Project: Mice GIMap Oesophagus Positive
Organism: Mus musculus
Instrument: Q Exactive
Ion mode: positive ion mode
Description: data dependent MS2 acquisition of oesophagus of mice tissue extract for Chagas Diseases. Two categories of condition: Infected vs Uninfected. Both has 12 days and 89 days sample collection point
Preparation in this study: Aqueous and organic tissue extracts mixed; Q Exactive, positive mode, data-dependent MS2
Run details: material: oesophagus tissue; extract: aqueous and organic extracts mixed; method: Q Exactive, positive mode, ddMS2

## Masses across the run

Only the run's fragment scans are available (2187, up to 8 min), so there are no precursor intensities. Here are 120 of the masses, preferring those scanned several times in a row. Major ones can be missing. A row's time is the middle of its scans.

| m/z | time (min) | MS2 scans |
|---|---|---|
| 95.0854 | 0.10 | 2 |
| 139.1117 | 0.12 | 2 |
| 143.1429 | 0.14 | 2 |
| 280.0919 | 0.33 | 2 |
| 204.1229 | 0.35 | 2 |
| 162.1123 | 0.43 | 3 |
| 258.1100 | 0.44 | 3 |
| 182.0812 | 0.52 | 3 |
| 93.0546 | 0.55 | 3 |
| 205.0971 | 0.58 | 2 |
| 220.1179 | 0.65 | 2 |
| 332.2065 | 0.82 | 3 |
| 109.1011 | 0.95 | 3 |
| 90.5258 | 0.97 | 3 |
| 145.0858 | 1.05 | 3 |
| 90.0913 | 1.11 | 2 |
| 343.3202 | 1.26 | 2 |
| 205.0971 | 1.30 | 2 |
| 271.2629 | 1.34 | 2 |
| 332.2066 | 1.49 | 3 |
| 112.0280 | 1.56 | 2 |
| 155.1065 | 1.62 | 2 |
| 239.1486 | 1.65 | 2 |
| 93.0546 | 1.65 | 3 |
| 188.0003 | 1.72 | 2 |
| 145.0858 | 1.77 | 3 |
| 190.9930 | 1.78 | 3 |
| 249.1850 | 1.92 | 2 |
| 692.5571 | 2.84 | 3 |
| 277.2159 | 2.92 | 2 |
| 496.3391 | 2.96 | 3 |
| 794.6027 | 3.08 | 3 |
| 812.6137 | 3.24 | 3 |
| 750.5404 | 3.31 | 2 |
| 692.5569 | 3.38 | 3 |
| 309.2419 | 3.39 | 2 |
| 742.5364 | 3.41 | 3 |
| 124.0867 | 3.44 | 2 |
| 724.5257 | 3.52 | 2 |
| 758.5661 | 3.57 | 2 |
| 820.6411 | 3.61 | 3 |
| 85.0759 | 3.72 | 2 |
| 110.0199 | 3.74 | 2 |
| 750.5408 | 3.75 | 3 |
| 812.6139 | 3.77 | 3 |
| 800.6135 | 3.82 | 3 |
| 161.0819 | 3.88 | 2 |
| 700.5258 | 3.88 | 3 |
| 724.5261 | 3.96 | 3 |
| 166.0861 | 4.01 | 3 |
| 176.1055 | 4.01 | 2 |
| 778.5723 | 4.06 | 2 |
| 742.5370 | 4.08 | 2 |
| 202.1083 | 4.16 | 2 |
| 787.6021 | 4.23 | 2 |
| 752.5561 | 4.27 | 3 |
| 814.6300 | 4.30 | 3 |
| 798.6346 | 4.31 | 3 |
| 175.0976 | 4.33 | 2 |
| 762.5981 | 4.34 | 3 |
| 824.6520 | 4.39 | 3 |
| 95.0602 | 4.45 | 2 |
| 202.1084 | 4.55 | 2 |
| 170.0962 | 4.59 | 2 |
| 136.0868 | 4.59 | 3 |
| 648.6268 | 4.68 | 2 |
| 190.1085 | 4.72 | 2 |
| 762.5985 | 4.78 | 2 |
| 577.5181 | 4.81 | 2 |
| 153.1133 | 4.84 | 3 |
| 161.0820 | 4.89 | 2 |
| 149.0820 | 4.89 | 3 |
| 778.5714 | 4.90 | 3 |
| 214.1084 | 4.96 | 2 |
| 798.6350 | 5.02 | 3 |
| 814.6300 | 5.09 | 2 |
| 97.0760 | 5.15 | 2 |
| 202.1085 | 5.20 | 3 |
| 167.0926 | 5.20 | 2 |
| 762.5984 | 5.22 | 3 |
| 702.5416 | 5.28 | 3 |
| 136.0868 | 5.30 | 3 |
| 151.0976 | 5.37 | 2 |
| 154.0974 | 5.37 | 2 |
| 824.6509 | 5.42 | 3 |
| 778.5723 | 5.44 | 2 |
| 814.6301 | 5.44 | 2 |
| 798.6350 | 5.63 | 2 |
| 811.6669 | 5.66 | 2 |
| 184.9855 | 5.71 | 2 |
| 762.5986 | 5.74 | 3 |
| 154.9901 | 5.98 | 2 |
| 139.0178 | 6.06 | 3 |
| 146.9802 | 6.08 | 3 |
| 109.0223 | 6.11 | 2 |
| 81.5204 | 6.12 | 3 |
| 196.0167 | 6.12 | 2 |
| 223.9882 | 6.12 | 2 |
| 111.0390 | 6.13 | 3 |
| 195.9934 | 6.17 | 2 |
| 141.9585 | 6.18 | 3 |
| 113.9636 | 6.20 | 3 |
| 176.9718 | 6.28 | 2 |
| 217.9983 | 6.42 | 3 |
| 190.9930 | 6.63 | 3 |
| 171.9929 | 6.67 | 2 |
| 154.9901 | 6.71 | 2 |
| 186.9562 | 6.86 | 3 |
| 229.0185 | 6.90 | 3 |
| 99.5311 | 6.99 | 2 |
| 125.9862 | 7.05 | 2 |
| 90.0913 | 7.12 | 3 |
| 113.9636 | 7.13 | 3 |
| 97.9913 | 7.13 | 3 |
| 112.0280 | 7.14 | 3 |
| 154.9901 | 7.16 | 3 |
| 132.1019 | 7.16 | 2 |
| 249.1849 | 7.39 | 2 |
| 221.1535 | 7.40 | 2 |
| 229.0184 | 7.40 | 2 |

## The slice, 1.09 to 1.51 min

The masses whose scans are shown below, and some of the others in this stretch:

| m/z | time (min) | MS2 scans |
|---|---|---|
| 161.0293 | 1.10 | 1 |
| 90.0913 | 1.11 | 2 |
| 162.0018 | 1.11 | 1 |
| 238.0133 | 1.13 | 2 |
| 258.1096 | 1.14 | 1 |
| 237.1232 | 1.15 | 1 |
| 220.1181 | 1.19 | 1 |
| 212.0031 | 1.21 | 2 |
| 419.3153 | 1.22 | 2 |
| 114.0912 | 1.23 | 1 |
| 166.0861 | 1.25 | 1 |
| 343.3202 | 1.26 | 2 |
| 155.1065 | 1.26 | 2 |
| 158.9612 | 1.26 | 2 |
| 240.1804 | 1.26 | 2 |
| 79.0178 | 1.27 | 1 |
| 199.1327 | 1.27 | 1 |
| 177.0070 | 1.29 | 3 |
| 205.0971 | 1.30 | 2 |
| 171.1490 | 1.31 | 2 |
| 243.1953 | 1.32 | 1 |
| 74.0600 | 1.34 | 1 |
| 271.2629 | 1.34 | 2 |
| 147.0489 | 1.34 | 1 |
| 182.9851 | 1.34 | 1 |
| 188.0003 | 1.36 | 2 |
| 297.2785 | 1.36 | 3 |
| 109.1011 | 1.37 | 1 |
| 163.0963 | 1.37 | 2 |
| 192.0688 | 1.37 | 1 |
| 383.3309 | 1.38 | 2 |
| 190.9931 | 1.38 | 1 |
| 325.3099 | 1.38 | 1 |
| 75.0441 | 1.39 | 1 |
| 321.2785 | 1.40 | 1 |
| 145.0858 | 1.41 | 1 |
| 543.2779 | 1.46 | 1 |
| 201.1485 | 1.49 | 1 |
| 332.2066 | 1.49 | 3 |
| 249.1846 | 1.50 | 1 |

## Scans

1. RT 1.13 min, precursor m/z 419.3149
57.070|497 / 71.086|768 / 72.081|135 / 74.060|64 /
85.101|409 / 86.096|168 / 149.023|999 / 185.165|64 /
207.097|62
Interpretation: Low-mass fragments fit 86.096 C5H12N+, 85.101 C6H13+, 74.060 C3H8NO+, 72.081 C4H10N+, 71.086 C5H11+, 57.070 C4H9+. Formula: undetermined. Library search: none.

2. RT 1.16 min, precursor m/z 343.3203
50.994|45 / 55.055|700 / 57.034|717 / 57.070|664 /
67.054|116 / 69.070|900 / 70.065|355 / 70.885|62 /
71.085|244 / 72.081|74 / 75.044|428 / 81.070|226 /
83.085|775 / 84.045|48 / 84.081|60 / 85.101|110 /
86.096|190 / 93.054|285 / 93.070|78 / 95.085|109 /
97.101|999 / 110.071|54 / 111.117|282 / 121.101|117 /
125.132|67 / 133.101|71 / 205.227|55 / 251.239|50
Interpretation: Low-mass fragments fit 133.101 C10H13+, 125.132 C9H17+, 121.101 C9H13+, 111.117 C8H15+, 110.071 C5H8N3+, 97.101 C7H13+, 95.085 C7H11+, 93.070 C7H9+, 93.054 C3H9O3+, 86.096 C5H12N+, 85.101 C6H13+, 84.081 C5H10N+, 83.085 C6H11+, 81.070 C6H9+, 75.044 C3H7O2+, 72.081 C4H10N+, 71.085 C5H11+, 70.065 C4H8N+, 69.070 C5H9+, 67.054 C5H7+, 57.070 C4H9+, 57.034 C3H5O+, 55.055 C4H7+. Formula: undetermined. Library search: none.

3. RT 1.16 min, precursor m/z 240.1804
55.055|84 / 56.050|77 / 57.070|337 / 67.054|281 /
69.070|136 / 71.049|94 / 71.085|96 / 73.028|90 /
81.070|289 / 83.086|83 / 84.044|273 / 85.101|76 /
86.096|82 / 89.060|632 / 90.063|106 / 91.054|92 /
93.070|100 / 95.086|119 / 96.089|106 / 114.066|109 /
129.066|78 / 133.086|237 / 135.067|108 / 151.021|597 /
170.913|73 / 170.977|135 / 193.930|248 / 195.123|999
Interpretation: Ion formula probably C10H26NO5+. The call may need more than this one scan.
Peaks: 55.055 = C4H7+ | 57.070 = C4H9+ | 67.054 = C5H7+ | 69.070 = C5H9+ | 71.049 = C4H7O+ | 71.085 = C5H11+ | 73.028 = C3H5O2+ | 81.070 = C6H9+ | 83.086 = C6H11+ | 85.101 = C6H13+ | 89.060 = C4H9O2+ | 91.054 = C7H7+ | 93.070 = C7H9+ | 95.086 = C7H11+ | 195.123 = C8H19O5+ loss of C2H7N

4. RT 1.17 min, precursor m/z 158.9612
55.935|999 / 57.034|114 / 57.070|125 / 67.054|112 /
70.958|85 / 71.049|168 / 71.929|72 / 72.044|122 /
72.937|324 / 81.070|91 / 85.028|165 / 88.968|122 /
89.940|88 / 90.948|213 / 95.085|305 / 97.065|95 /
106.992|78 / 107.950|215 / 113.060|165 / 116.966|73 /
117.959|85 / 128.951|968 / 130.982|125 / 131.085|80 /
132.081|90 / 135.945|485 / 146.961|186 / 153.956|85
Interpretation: Reads as inorganic or metal-containing ion.

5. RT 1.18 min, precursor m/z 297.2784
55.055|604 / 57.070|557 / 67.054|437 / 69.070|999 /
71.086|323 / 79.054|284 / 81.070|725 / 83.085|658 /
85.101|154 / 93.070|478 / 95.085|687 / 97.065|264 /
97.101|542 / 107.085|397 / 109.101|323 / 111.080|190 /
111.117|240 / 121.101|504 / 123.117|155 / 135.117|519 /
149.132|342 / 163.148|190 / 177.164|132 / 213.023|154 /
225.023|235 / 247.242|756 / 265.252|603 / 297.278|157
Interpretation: A weak lead: FA 18:1 methyl ester, C19H36O2, [M+H]+.
Peaks: 55.055 = C4H7+ | 57.070 = C4H9+ | 67.054 = C5H7+ | 69.070 = C5H9+ | 71.086 = C5H11+ | 79.054 = C6H7+ | 81.070 = C6H9+ | 83.085 = C6H11+ | 85.101 = C6H13+ | 93.070 = C7H9+ | 95.085 = C7H11+ | 97.065 = C6H9O+ | 97.101 = C7H13+ | 107.085 = C8H11+ | 109.101 = C8H13+ | 111.080 = C7H11O+ | 111.117 = C8H15+ | 121.101 = C9H13+ | 123.117 = C9H15+ | 135.117 = C10H15+ | 149.132 = C11H17+ | 163.148 = C12H19+ | 247.242 = C18H31+ | 265.252 = C18H33O+ loss of CH4O | 297.278 = C19H37O2+ precursor

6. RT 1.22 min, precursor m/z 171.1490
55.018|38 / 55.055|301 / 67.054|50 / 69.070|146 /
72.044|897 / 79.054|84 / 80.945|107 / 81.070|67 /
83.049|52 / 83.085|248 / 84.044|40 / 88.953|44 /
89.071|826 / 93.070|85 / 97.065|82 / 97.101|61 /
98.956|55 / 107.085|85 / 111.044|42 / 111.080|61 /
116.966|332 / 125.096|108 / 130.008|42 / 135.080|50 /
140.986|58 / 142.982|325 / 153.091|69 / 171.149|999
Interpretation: Tentatively 3-Cyclohexyl-1,1-dimethylurea, CN(C)C(=O)NC1CCCCC1 (C9H18N2O, [M+H]+).
Chance of each structure for C9H18N2O [M+H]+: 3-Cyclohexyl-1,1-dimethylurea, CN(C)C(=O)NC1CCCCC1: 55% | N,N,4,4,6-pentamethyl-5,6-dihydro-1,3-oxazin-2-amine, CC1CC(C)(C)N=C(N(C)C)O1: 4% | something else: 41%
Peaks: 55.018 = C3H3O+ | 55.055 = C4H7+ | 67.054 = C5H7+ | 69.070 = C5H9+ | 72.044 = C3H6NO+ loss of C6H13N | 79.054 = C6H7+ | 81.070 = C6H9+ loss of C3H10N2O | 83.049 = C5H7O+ loss of C4H12N2 | 83.085 = C6H11+ loss of C3H8N2O | 84.044 = C4H6NO+ loss of C5H13N | 89.071 = C3H9N2O+ loss of C6H10 | 93.070 = C7H9+ | 97.065 = C6H9O+ loss of C3H10N2 | 97.101 = C7H13+ loss of C2H6N2O | 107.085 = C8H11+ | 111.080 = C7H11O+ loss of C2H8N2 | 125.096 = C8H13O+ loss of CH6N2 | 171.149 = C9H19N2O+ precursor

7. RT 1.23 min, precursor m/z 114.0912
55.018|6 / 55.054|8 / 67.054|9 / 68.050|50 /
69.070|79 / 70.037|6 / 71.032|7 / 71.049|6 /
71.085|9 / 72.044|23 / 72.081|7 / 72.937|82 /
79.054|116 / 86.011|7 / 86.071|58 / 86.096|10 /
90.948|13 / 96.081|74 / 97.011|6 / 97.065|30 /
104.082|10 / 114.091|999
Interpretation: Ion C6H12NO+, likely [M+H]+ of C6H11NO; structure open.
Chance of each structure: Caprolactam, OC1=NCCCCC1 as [M+H]+: 36% | Aminocaproic acid, NCCCCCC(=O)O as [M+H-H2O]+: 4% | something else: 60%
Peaks: 55.018 = C3H3O+ loss of C3H9N | 55.054 = C4H7+ loss of C2H5NO | 67.054 = C5H7+ loss of CH5NO | 68.050 = C4H6N+ loss of C2H6O | 69.070 = C5H9+ loss of CH3NO | 71.049 = C4H7O+ loss of C2H5N | 71.085 = C5H11+ loss of HNCO | 72.044 = C3H6NO+ loss of C3H6 | 72.081 = C4H10N+ loss of C2H2O | 79.054 = C6H7+ loss of H2O + NH3 | 86.096 = C5H12N+ loss of CO | 96.081 = C6H10N+ loss of H2O | 97.065 = C6H9O+ loss of NH3 | 114.091 = C6H12NO+ precursor

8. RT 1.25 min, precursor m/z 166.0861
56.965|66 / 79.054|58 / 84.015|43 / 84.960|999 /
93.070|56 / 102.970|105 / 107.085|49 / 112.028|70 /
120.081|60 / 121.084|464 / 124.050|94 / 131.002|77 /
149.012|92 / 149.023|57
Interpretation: Ion formula probably C9H12NO2+. Some main peaks are unassigned, so the spectrum may be mixed.

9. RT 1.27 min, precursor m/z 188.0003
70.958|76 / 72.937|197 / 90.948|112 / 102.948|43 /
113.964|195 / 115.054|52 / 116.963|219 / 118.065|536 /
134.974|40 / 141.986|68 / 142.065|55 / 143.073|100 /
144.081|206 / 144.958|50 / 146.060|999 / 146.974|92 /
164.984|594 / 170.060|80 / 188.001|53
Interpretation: Probably not a sample metabolite as such: iron adduct ion, FeC5H10NO3+.

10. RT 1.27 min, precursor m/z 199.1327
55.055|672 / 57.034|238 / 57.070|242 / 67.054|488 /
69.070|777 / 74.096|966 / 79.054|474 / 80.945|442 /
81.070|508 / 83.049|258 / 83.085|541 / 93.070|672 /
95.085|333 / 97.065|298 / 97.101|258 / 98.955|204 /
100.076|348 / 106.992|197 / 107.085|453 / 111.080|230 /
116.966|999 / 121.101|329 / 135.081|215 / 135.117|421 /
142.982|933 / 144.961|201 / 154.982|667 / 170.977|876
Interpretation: Ion formula probably C11H19O3+.
Peaks: 55.055 = C4H7+ | 57.034 = C3H5O+ | 57.070 = C4H9+ | 67.054 = C5H7+ | 69.070 = C5H9+ | 79.054 = C6H7+ | 81.070 = C6H9+ | 83.049 = C5H7O+ | 83.085 = C6H11+ | 93.070 = C7H9+ | 95.085 = C7H11+ | 97.065 = C6H9O+ | 97.101 = C7H13+ | 107.085 = C8H11+ loss of C3H8O3 | 111.080 = C7H11O+ loss of C4H8O2 | 121.101 = C9H13+ loss of C2H6O3 | 135.081 = C9H11O+ | 135.117 = C10H15+ loss of CH2O2 + H2O

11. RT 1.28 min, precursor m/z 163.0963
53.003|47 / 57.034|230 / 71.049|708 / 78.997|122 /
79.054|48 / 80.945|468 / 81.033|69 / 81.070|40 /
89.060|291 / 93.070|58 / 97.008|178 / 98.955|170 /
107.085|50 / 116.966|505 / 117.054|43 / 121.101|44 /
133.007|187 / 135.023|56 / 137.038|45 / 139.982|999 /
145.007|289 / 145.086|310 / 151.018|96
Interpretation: Ion formula C7H15O4+; adduct and structure open. Some main peaks are unassigned, so the spectrum may be mixed.

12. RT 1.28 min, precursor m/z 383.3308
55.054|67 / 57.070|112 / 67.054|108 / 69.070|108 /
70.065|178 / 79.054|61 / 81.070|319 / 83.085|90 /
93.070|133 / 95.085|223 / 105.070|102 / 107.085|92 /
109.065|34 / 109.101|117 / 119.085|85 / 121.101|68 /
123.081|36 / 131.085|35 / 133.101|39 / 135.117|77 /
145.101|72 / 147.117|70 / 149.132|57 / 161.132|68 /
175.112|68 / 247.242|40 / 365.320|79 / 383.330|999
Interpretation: Precursor loses H2O to 365.320. Low-mass fragments fit 161.132 C12H17+, 149.132 C11H17+, 147.117 C11H15+, 145.101 C11H13+, 135.117 C10H15+, 133.101 C10H13+, 131.085 C10H11+, 123.081 C8H11O+, 121.101 C9H13+, 119.085 C9H11+, 109.101 C8H13+, 109.065 C7H9O+, 107.085 C8H11+, 105.070 C8H9+, 95.085 C7H11+, 93.070 C7H9+, 83.085 C6H11+, 81.070 C6H9+, 79.054 C6H7+, 70.065 C4H8N+, 69.070 C5H9+, 67.054 C5H7+, 57.070 C4H9+, 55.054 C4H7+. Formula: undetermined. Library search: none.

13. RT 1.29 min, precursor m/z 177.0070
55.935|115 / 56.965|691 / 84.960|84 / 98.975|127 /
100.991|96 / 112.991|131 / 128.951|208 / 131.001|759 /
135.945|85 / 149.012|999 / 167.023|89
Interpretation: Reads as inorganic or metal-containing ion.

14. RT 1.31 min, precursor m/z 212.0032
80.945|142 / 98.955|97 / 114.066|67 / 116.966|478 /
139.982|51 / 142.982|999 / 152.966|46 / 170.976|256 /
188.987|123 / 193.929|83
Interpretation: Reads as inorganic or metal-containing ion. A better scan would help confirm this.

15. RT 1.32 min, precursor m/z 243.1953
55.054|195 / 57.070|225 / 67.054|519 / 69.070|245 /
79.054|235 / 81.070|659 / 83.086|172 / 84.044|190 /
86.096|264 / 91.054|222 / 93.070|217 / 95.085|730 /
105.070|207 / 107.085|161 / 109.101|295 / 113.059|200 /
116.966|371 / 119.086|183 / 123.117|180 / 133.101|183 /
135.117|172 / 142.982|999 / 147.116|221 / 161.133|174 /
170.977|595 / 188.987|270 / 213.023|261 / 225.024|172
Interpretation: Low-mass fragments fit 123.117 C9H15+, 113.059 C6H9O2+, 109.101 C8H13+, 95.085 C7H11+, 83.086 C6H11+, 81.070 C6H9+, 69.070 C5H9+, 67.054 C5H7+, 57.070 C4H9+, 55.054 C4H7+. Formula: undetermined. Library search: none.

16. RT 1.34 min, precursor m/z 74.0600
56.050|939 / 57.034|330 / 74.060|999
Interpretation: Ion C3H8NO+, likely [M+H]+ of C3H7NO; structure open.
Chance of each structure for C3H7NO [M+H]+: Aminoacetone, CC(=O)CN: 32% | something else: 68%
Peaks: 56.050 = C3H6N+ loss of H2O | 57.034 = C3H5O+ loss of NH3 | 74.060 = C3H8NO+ precursor

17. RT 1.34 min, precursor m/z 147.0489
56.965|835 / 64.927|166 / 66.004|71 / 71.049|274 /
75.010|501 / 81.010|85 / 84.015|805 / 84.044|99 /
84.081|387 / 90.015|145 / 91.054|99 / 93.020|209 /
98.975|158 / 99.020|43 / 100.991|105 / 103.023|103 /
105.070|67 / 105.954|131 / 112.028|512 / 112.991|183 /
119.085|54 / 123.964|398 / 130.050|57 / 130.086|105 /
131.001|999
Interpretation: Low-mass fragments fit 71.049 C4H7O+. Formula: undetermined. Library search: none.

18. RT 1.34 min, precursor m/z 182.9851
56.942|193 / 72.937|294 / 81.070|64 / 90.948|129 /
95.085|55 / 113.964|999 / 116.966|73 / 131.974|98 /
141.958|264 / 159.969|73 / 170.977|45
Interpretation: Reads as inorganic or metal-containing ion.

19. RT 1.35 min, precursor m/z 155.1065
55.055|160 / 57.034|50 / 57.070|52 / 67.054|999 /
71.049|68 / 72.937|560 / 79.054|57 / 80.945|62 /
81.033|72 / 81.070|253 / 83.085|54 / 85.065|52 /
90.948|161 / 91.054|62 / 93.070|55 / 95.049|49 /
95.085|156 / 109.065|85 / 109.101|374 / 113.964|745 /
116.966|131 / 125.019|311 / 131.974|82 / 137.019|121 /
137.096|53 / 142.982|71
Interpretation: Ion C9H15O2+, likely [M+H]+ of C9H14O2; structure open.

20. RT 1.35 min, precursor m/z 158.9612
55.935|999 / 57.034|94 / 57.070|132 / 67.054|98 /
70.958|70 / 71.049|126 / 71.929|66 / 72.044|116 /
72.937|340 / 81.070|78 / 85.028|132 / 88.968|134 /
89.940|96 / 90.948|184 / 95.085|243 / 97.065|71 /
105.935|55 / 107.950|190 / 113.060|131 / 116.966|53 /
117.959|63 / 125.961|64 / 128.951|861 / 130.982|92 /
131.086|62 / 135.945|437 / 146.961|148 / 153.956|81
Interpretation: Reads as inorganic or metal-containing ion.

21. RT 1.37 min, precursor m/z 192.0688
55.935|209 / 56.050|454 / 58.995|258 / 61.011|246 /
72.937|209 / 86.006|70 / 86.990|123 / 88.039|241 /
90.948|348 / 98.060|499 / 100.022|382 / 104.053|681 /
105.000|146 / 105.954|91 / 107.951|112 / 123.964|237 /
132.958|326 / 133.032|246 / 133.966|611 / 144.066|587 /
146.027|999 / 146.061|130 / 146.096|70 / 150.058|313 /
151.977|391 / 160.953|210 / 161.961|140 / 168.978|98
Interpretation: [M+H]+ of C7H13NO3S, probably N-acetyl-dl-methionine, CSCCC(NC(C)=O)C(=O)O.
Chance of each structure for C7H13NO3S [M+H]+: N-acetyl-dl-methionine, CSCCC(NC(C)=O)C(=O)O: 83% | something else: 17%
Peaks: 56.050 = C3H6N+ | 58.995 = C2H3S+ | 61.011 = C2H5S+ | 86.006 = C3H4NS+ | 86.990 = C3H3OS+ | 88.039 = C3H6NO2+ | 98.060 = C5H8NO+ loss of C2H6O2S | 100.022 = C4H6NS+ loss of C3H8O3 | 104.053 = C4H10NS+ loss of C3H4O3 | 105.000 = C3H5O2S+ loss of C4H9NO | 133.032 = C5H9O2S+ loss of C2H5NO | 144.066 = C6H10NO3+ loss of CH4S | 146.027 = C5H8NO2S+ loss of C2H6O | 150.058 = C5H12NO2S+ loss of C2H2O

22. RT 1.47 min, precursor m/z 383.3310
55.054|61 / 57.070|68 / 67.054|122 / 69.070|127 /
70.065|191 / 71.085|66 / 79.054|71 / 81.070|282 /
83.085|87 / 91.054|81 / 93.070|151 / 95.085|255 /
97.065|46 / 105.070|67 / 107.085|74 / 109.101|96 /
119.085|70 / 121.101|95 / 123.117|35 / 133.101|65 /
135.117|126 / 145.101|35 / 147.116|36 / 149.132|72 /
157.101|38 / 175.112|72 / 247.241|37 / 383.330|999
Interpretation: Low-mass fragments fit 157.101 C12H13+, 149.132 C11H17+, 147.116 C11H15+, 145.101 C11H13+, 135.117 C10H15+, 133.101 C10H13+, 123.117 C9H15+, 121.101 C9H13+, 119.085 C9H11+, 109.101 C8H13+, 107.085 C8H11+, 105.070 C8H9+, 97.065 C6H9O+, 95.085 C7H11+, 93.070 C7H9+, 91.054 C7H7+, 83.085 C6H11+, 81.070 C6H9+, 79.054 C6H7+, 71.085 C5H11+, 70.065 C4H8N+, 69.070 C5H9+, 67.054 C5H7+, 57.070 C4H9+, 55.054 C4H7+. Formula: undetermined. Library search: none.

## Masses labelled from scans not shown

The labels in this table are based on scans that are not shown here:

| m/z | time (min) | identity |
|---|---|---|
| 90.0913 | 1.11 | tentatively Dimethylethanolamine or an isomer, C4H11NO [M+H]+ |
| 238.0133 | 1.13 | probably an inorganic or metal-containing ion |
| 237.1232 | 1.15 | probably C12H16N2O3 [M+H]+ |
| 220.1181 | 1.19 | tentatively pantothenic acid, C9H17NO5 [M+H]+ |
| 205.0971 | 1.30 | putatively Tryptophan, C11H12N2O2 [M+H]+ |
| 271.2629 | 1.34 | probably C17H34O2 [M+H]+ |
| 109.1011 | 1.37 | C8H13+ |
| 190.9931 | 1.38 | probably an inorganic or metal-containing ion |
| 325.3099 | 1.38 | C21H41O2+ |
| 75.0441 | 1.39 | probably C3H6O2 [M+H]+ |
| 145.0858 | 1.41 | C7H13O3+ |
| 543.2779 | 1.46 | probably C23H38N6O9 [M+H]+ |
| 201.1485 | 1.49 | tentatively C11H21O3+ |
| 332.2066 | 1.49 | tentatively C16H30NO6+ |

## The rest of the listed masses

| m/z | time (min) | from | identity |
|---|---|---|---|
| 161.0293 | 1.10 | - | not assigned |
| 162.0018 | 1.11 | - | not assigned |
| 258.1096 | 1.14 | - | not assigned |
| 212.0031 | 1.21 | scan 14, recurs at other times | probably an inorganic or metal-containing ion (perhaps background, or a peak's tail) |
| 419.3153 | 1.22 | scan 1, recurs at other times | not assigned (perhaps background, or a peak's tail) |
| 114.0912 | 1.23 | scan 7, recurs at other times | probably C6H11NO [M+H]+ (perhaps background, or a peak's tail) |
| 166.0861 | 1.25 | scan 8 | tentatively C9H12NO2+ (the spectrum may be mixed) |
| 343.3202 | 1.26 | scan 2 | not assigned |
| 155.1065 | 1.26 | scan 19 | probably C9H14O2 [M+H]+ |
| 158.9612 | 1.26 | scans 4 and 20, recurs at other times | probably an inorganic or metal-containing ion (perhaps background, or a peak's tail) |
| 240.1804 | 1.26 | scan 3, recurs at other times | tentatively C10H26NO5+ (perhaps background, or a peak's tail) |
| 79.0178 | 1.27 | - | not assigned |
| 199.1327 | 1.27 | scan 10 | tentatively C11H19O3+ |
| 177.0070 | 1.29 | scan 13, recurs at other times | probably an inorganic or metal-containing ion (perhaps background, or a peak's tail) |
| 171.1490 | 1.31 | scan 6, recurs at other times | tentatively 3-Cyclohexyl-1,1-dimethylurea, C9H18N2O [M+H]+ (perhaps background, or a peak's tail) |
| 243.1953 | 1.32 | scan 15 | not assigned |
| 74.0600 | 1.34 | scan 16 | probably C3H7NO [M+H]+ |
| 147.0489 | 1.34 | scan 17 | not assigned |
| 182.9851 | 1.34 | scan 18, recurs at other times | probably an inorganic or metal-containing ion (perhaps background, or a peak's tail) |
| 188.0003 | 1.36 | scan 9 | probably an iron adduct ion |
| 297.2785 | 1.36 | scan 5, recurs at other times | tentatively FA 18:1 methyl ester, C19H36O2 [M+H]+ (perhaps background, or a peak's tail) |
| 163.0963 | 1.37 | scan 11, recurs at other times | probably C7H15O4+ (the spectrum may be mixed) (perhaps background, or a peak's tail) |
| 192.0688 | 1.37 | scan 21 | likely N-acetyl-dl-methionine, C7H13NO3S [M+H]+ |
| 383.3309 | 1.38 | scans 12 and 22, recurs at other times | not assigned (perhaps background, or a peak's tail) |
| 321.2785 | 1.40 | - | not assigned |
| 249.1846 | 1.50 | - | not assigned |